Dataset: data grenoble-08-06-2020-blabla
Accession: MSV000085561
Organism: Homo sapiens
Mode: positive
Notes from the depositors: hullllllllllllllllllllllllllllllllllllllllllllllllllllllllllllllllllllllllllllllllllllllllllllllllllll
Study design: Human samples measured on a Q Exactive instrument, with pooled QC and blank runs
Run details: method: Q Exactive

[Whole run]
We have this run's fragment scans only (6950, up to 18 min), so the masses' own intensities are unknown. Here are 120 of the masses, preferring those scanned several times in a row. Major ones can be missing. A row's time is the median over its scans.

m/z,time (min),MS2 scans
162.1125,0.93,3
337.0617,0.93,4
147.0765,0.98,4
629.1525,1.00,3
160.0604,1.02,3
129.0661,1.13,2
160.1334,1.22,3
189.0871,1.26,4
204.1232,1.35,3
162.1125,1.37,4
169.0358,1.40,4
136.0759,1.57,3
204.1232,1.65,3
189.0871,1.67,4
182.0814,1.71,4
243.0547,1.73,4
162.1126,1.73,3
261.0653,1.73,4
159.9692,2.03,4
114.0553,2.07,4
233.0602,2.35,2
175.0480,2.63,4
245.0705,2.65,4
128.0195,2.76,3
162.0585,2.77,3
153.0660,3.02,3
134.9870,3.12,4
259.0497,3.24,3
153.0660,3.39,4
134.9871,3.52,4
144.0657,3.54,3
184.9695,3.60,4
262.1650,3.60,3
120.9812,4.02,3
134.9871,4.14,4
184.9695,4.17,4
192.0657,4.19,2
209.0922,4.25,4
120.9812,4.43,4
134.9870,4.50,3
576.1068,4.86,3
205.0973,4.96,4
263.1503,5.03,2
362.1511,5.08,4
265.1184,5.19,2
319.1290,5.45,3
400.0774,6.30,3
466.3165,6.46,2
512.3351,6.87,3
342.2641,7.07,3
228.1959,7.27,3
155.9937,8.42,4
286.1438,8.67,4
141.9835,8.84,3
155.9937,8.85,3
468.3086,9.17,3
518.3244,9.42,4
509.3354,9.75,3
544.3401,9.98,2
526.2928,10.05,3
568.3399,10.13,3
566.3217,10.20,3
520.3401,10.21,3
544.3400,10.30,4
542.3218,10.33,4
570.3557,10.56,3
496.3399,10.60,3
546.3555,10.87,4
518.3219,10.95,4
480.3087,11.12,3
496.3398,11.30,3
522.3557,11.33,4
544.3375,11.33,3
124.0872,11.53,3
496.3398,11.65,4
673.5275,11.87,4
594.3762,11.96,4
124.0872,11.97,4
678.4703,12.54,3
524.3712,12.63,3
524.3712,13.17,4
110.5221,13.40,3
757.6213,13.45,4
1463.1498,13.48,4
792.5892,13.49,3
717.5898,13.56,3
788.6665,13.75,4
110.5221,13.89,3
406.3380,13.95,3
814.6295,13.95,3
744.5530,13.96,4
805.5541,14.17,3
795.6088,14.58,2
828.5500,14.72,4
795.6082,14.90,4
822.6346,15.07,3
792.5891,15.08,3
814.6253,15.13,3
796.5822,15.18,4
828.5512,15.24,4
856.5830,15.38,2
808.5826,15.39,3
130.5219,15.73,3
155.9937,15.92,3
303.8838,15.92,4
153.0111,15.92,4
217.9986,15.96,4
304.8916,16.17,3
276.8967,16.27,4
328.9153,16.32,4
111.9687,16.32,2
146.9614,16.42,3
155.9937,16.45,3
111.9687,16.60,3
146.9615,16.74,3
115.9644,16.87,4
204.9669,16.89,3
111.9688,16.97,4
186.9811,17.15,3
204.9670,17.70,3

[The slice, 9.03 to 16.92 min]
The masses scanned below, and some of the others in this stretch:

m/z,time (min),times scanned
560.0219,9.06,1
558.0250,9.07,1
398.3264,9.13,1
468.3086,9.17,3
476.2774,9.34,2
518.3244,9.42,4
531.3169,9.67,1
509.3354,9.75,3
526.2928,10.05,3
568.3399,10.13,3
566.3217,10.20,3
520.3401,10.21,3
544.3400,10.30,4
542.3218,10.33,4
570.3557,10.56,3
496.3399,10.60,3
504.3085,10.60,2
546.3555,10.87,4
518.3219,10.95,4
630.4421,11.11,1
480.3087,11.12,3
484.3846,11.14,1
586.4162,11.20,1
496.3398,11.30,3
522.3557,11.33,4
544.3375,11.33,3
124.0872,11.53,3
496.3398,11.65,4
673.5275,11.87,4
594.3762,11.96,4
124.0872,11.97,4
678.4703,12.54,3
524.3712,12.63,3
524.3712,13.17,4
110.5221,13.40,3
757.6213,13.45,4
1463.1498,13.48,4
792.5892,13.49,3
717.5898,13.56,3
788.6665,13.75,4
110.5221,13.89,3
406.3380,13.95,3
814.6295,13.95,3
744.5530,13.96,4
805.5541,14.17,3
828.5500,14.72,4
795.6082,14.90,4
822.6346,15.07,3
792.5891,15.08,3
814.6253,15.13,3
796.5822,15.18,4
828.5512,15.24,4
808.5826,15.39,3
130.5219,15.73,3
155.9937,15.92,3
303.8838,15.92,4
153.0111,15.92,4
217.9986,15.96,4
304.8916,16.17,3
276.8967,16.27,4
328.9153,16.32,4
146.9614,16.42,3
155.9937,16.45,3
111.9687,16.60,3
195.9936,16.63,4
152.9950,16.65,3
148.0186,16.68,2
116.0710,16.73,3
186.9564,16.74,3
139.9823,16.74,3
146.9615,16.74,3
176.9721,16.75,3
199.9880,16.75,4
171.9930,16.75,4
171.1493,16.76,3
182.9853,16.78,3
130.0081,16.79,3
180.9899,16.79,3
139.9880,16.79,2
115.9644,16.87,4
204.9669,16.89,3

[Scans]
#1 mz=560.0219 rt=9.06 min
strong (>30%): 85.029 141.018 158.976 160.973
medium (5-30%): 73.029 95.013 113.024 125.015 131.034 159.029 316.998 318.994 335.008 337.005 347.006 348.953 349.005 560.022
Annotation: By mass alone: 113.024 C5H5O3+, 95.013 C5H3O2+, 85.029 C4H5O2+, 73.029 C3H5O2+.

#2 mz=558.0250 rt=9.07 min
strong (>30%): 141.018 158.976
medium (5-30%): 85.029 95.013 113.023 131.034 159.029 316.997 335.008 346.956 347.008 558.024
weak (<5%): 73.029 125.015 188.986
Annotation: By mass alone: 113.023 C5H5O3+, 95.013 C5H3O2+, 85.029 C4H5O2+.

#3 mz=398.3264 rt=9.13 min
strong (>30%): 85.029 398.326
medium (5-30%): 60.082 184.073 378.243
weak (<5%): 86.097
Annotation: Ion formula C23H44NO4+; adduct and structure open. (p = 1.00) Class: Fatty Acyls.

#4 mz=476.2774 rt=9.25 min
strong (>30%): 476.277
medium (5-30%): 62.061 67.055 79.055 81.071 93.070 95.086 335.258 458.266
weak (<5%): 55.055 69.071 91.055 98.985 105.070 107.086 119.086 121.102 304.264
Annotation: lysophosphatidylethanolamine; LPE 18:3; C23H42NO7P; [M+H]+.

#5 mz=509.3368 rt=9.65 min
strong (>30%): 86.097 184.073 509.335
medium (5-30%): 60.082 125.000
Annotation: Best ion formula, uncertain: C24H50N2O7P+. A better scan would help confirm this. (p = 0.89).
Candidates for C24H49N2O7P [M+H]+, with the chance of each:
  CCCCCCCCCCCCCCCC(=O)NC(COP(=O)([O-])OCC[N+](C)(C)C)C(=O)O (0.11)
  none of these (0.89)

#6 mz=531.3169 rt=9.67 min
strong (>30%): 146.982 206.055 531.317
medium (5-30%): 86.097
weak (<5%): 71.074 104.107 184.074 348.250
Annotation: [M+Na]+ of C24H49N2O7P; a weak lead is CCCCCCCCCCCCCCCC(=O)NC(COP(=O)([O-])OCC[N+](C)(C)C)C(=O)O or something close to it. (p = 0.64)

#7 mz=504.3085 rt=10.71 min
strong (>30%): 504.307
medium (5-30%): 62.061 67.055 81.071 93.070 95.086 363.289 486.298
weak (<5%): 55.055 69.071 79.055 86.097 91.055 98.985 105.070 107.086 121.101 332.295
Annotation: LPE 20:3, C25H46NO7P, [M+H]+; lysophosphatidylethanolamine by its class-specific fragments.

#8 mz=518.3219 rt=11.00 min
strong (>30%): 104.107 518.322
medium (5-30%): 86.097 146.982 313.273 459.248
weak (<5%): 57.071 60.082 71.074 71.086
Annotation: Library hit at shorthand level: LPC 16:0 | C24H50NO7P | [M+Na]+. Branching and the place of the chain on the backbone are not determined. (lysophosphatidylcholine)

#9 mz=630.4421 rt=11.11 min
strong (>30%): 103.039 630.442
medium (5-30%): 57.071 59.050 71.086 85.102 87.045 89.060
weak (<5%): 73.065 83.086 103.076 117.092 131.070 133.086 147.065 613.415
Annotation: [M+NH4]+ of C30H60O12; a weak lead is CCCCCCCCCCOCCOCCOCCOCCOCCOCCOCCOCCOCCOCC(=O)O or something close to it. (p = 0.69) Class: Carboxylic acids and derivatives.

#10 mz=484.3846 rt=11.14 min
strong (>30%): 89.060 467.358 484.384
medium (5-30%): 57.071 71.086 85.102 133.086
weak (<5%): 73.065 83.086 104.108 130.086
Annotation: [M+NH4]+ of C24H50O8; a weak lead is CCCCCCCCCCOCCOCCOCCOCCOCCOCCOCCO or something close to it. (p = 0.65) Class: Organooxygen compounds.

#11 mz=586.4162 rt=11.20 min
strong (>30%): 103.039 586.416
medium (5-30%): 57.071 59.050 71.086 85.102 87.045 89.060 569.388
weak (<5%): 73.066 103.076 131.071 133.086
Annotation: [M+NH4]+ of C28H56O11; a weak lead is CCCCCCCCCCOCCOCCOCCOCCOCCOCCOCCOCCOCC(=O)O or something close to it. (p = 0.69) Class: Carboxylic acids and derivatives.

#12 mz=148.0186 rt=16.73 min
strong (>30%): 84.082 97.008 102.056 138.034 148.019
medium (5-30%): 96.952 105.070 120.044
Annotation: Not annotated.

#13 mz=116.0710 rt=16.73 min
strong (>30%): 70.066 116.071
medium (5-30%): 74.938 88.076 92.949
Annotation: Likely Proline, O=C(O)C1CCCN1 or a close isomer (C5H9NO2, [M+H]+). (p = 0.70).
Candidates for C5H9NO2 [M+H]+, with the chance of each:
  Proline, O=C(O)C1CCCN1 (0.35)
  none of these (0.65)

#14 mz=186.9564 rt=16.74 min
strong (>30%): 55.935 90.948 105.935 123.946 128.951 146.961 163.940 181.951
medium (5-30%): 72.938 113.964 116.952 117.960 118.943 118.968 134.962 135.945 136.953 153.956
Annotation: Likely inorganic or metal-containing ion. (p = 0.80)

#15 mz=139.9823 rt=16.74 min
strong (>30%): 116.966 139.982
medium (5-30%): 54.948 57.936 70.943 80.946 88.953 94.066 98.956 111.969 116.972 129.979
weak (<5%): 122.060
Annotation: Likely inorganic or metal-containing ion. (p = 0.80)

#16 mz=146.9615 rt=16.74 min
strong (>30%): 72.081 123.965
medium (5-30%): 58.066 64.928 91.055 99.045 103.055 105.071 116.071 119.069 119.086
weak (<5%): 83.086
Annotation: Likely inorganic or metal-containing ion. A better scan would help confirm this. (p = 0.78)

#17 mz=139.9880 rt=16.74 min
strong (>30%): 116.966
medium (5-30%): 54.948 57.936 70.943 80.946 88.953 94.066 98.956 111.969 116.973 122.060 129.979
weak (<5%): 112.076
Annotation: Likely inorganic or metal-containing ion. (p = 0.80)

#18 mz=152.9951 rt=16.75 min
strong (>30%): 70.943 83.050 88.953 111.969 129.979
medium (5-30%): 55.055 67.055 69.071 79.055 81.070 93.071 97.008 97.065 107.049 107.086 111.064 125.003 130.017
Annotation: Not annotated.

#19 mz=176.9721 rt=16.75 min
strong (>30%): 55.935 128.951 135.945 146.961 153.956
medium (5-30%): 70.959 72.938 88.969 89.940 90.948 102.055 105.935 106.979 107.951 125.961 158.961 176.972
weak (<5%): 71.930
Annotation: Likely inorganic or metal-containing ion. (p = 0.80)

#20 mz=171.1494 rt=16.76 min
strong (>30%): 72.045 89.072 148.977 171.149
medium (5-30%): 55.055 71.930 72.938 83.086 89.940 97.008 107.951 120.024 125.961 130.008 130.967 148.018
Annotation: Best ion formula, uncertain: C9H19N2O+. Much of the strong signal is not assigned to this ion.

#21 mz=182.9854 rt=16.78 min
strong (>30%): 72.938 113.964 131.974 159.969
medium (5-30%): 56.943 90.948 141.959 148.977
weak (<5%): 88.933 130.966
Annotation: Likely inorganic or metal-containing ion. (p = 0.80)

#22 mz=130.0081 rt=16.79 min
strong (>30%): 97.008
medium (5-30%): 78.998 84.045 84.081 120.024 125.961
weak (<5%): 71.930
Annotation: Reads as aluminium adduct ion (AlC3H5NO3+). (p = 0.52)

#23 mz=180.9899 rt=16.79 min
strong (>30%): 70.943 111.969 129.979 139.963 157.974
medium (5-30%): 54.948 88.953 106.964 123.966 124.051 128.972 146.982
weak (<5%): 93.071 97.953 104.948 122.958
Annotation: Likely inorganic or metal-containing ion. (p = 0.80)

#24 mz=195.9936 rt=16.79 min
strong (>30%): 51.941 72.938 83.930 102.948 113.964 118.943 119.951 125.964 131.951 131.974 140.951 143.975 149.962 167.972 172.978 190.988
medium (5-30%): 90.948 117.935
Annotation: Likely inorganic or metal-containing ion. (p = 0.80)

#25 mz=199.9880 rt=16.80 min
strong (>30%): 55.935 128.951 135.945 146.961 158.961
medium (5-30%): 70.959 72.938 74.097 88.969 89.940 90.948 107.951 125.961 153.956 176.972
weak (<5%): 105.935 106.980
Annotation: Likely inorganic or metal-containing ion. (p = 0.80)

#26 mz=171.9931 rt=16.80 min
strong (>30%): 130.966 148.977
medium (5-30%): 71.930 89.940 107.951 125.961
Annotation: Likely inorganic or metal-containing ion. (p = 0.80)

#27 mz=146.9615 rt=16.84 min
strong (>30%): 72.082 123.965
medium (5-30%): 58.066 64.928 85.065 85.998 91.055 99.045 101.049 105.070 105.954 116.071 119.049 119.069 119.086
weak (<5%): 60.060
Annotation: Likely inorganic or metal-containing ion. A better scan would help confirm this. (p = 0.78)

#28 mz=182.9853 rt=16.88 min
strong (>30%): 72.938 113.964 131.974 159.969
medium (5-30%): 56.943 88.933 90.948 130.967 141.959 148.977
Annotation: Likely inorganic or metal-containing ion. (p = 0.80)

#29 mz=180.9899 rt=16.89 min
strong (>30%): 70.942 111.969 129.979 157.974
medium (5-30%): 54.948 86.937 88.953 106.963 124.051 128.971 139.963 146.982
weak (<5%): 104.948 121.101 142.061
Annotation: Likely inorganic or metal-containing ion. (p = 0.80)

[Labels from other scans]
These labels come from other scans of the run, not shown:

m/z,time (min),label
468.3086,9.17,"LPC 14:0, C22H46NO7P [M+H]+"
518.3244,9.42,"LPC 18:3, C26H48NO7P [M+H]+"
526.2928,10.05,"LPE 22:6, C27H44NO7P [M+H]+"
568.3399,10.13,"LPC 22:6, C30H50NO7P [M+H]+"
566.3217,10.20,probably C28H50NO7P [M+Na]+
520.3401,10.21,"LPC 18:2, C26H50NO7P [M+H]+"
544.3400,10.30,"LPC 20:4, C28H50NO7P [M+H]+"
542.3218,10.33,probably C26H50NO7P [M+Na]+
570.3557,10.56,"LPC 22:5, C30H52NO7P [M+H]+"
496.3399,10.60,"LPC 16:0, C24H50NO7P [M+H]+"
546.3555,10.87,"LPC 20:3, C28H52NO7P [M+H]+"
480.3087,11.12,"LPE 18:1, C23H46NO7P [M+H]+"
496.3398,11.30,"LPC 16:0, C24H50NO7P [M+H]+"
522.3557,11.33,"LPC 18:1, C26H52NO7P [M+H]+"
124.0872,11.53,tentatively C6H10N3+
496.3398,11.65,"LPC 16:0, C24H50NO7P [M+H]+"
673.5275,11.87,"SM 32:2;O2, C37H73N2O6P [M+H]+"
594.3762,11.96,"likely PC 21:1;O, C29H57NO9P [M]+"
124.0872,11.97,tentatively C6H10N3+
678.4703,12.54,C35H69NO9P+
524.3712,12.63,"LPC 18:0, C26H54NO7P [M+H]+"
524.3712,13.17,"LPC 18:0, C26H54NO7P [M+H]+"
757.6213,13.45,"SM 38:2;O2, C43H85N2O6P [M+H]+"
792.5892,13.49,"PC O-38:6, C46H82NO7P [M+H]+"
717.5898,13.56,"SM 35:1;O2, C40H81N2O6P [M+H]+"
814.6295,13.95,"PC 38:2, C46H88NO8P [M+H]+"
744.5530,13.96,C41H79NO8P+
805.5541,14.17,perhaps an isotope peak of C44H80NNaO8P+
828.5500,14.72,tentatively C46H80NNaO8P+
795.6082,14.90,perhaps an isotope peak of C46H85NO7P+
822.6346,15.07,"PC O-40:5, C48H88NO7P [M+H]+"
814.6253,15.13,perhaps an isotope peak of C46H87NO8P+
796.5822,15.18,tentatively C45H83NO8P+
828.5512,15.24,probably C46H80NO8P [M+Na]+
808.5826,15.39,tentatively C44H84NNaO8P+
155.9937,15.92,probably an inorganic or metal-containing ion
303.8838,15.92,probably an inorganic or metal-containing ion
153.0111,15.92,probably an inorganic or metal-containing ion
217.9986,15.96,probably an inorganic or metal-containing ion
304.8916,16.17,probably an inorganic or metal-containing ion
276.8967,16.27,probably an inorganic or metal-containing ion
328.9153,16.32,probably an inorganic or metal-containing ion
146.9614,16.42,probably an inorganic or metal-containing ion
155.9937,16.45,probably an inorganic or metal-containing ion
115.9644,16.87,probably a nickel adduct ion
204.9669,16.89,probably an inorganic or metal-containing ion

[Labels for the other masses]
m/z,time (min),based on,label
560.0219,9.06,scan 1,no label
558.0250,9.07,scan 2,no label
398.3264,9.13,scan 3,C23H44NO4+
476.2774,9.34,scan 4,"LPE 18:3, C23H42NO7P [M+H]+"
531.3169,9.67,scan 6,"tentatively CCCCCCCCCCCCCCCC(=O)NC(COP(=O)([O-])OCC[N+](C)(C)C)C(=O)O or an isomer, C24H49N2O7P [M+Na]+"
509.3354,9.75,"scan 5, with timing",probably [M+H]+ of the molecule that gives 531.3169 (C24H49N2O7P)
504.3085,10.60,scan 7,"LPE 20:3, C25H46NO7P [M+H]+"
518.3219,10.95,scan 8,"putatively LPC 16:0, C24H50NO7P [M+Na]+"
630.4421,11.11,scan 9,"tentatively CCCCCCCCCCOCCOCCOCCOCCOCCOCCOCCOCCOCCOCC(=O)O or an isomer, C30H60O12 [M+NH4]+, usually a lab contaminant"
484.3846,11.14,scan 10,"tentatively CCCCCCCCCCOCCOCCOCCOCCOCCOCCOCCO or an isomer, C24H50O8 [M+NH4]+, usually a lab contaminant"
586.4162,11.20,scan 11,"tentatively CCCCCCCCCCOCCOCCOCCOCCOCCOCCOCCOCCOCC(=O)O or an isomer, C28H56O11 [M+NH4]+, usually a lab contaminant"
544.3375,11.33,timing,probably [M+Na]+ of the molecule that gives 522.3557 (LPC 18:1)
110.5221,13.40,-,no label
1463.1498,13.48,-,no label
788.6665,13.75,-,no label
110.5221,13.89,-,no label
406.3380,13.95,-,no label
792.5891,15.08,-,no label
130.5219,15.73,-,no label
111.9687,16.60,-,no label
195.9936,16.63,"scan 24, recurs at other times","probably an inorganic or metal-containing ion (perhaps background, or a peak's tail)"
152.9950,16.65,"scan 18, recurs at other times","no label (perhaps background, or a peak's tail)"
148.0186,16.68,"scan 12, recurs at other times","no label (perhaps background, or a peak's tail)"
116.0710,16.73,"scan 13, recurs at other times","likely Proline or an isomer, C5H9NO2 [M+H]+ (perhaps background, or a peak's tail)"
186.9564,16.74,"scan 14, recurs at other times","probably an inorganic or metal-containing ion (perhaps background, or a peak's tail)"
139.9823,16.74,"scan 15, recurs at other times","probably an inorganic or metal-containing ion (perhaps background, or a peak's tail)"
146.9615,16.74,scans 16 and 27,probably an inorganic or metal-containing ion
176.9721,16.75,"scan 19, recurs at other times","probably an inorganic or metal-containing ion (perhaps background, or a peak's tail)"
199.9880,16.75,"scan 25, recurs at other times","probably an inorganic or metal-containing ion (perhaps background, or a peak's tail)"
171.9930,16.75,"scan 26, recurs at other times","probably an inorganic or metal-containing ion (perhaps background, or a peak's tail)"
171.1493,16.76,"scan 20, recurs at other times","tentatively C9H19N2O+ (the spectrum may be mixed) (perhaps background, or a peak's tail)"
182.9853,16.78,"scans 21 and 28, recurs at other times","probably an inorganic or metal-containing ion (perhaps background, or a peak's tail)"
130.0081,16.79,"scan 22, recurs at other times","probably an aluminium adduct ion (perhaps background, or a peak's tail)"
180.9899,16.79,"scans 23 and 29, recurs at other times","probably an inorganic or metal-containing ion (perhaps background, or a peak's tail)"
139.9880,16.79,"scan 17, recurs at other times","probably an inorganic or metal-containing ion (perhaps background, or a peak's tail)"

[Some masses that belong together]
- At 9.67 min, 2 masses probably come from one molecule, tentatively CCCCCCCCCCCCCCCC(=O)NC(COP(=O)([O-])OCC[N+](C)(C)C)C(=O)O or an isomer (C24H49N2O7P): 531.3169 [M+Na]+ and 509.3354 [M+H]+.
- At 11.33 min, 2 masses probably come from one molecule, LPC 18:1 (C26H52NO7P): 522.3557 [M+H]+ and 544.3375 [M+Na]+.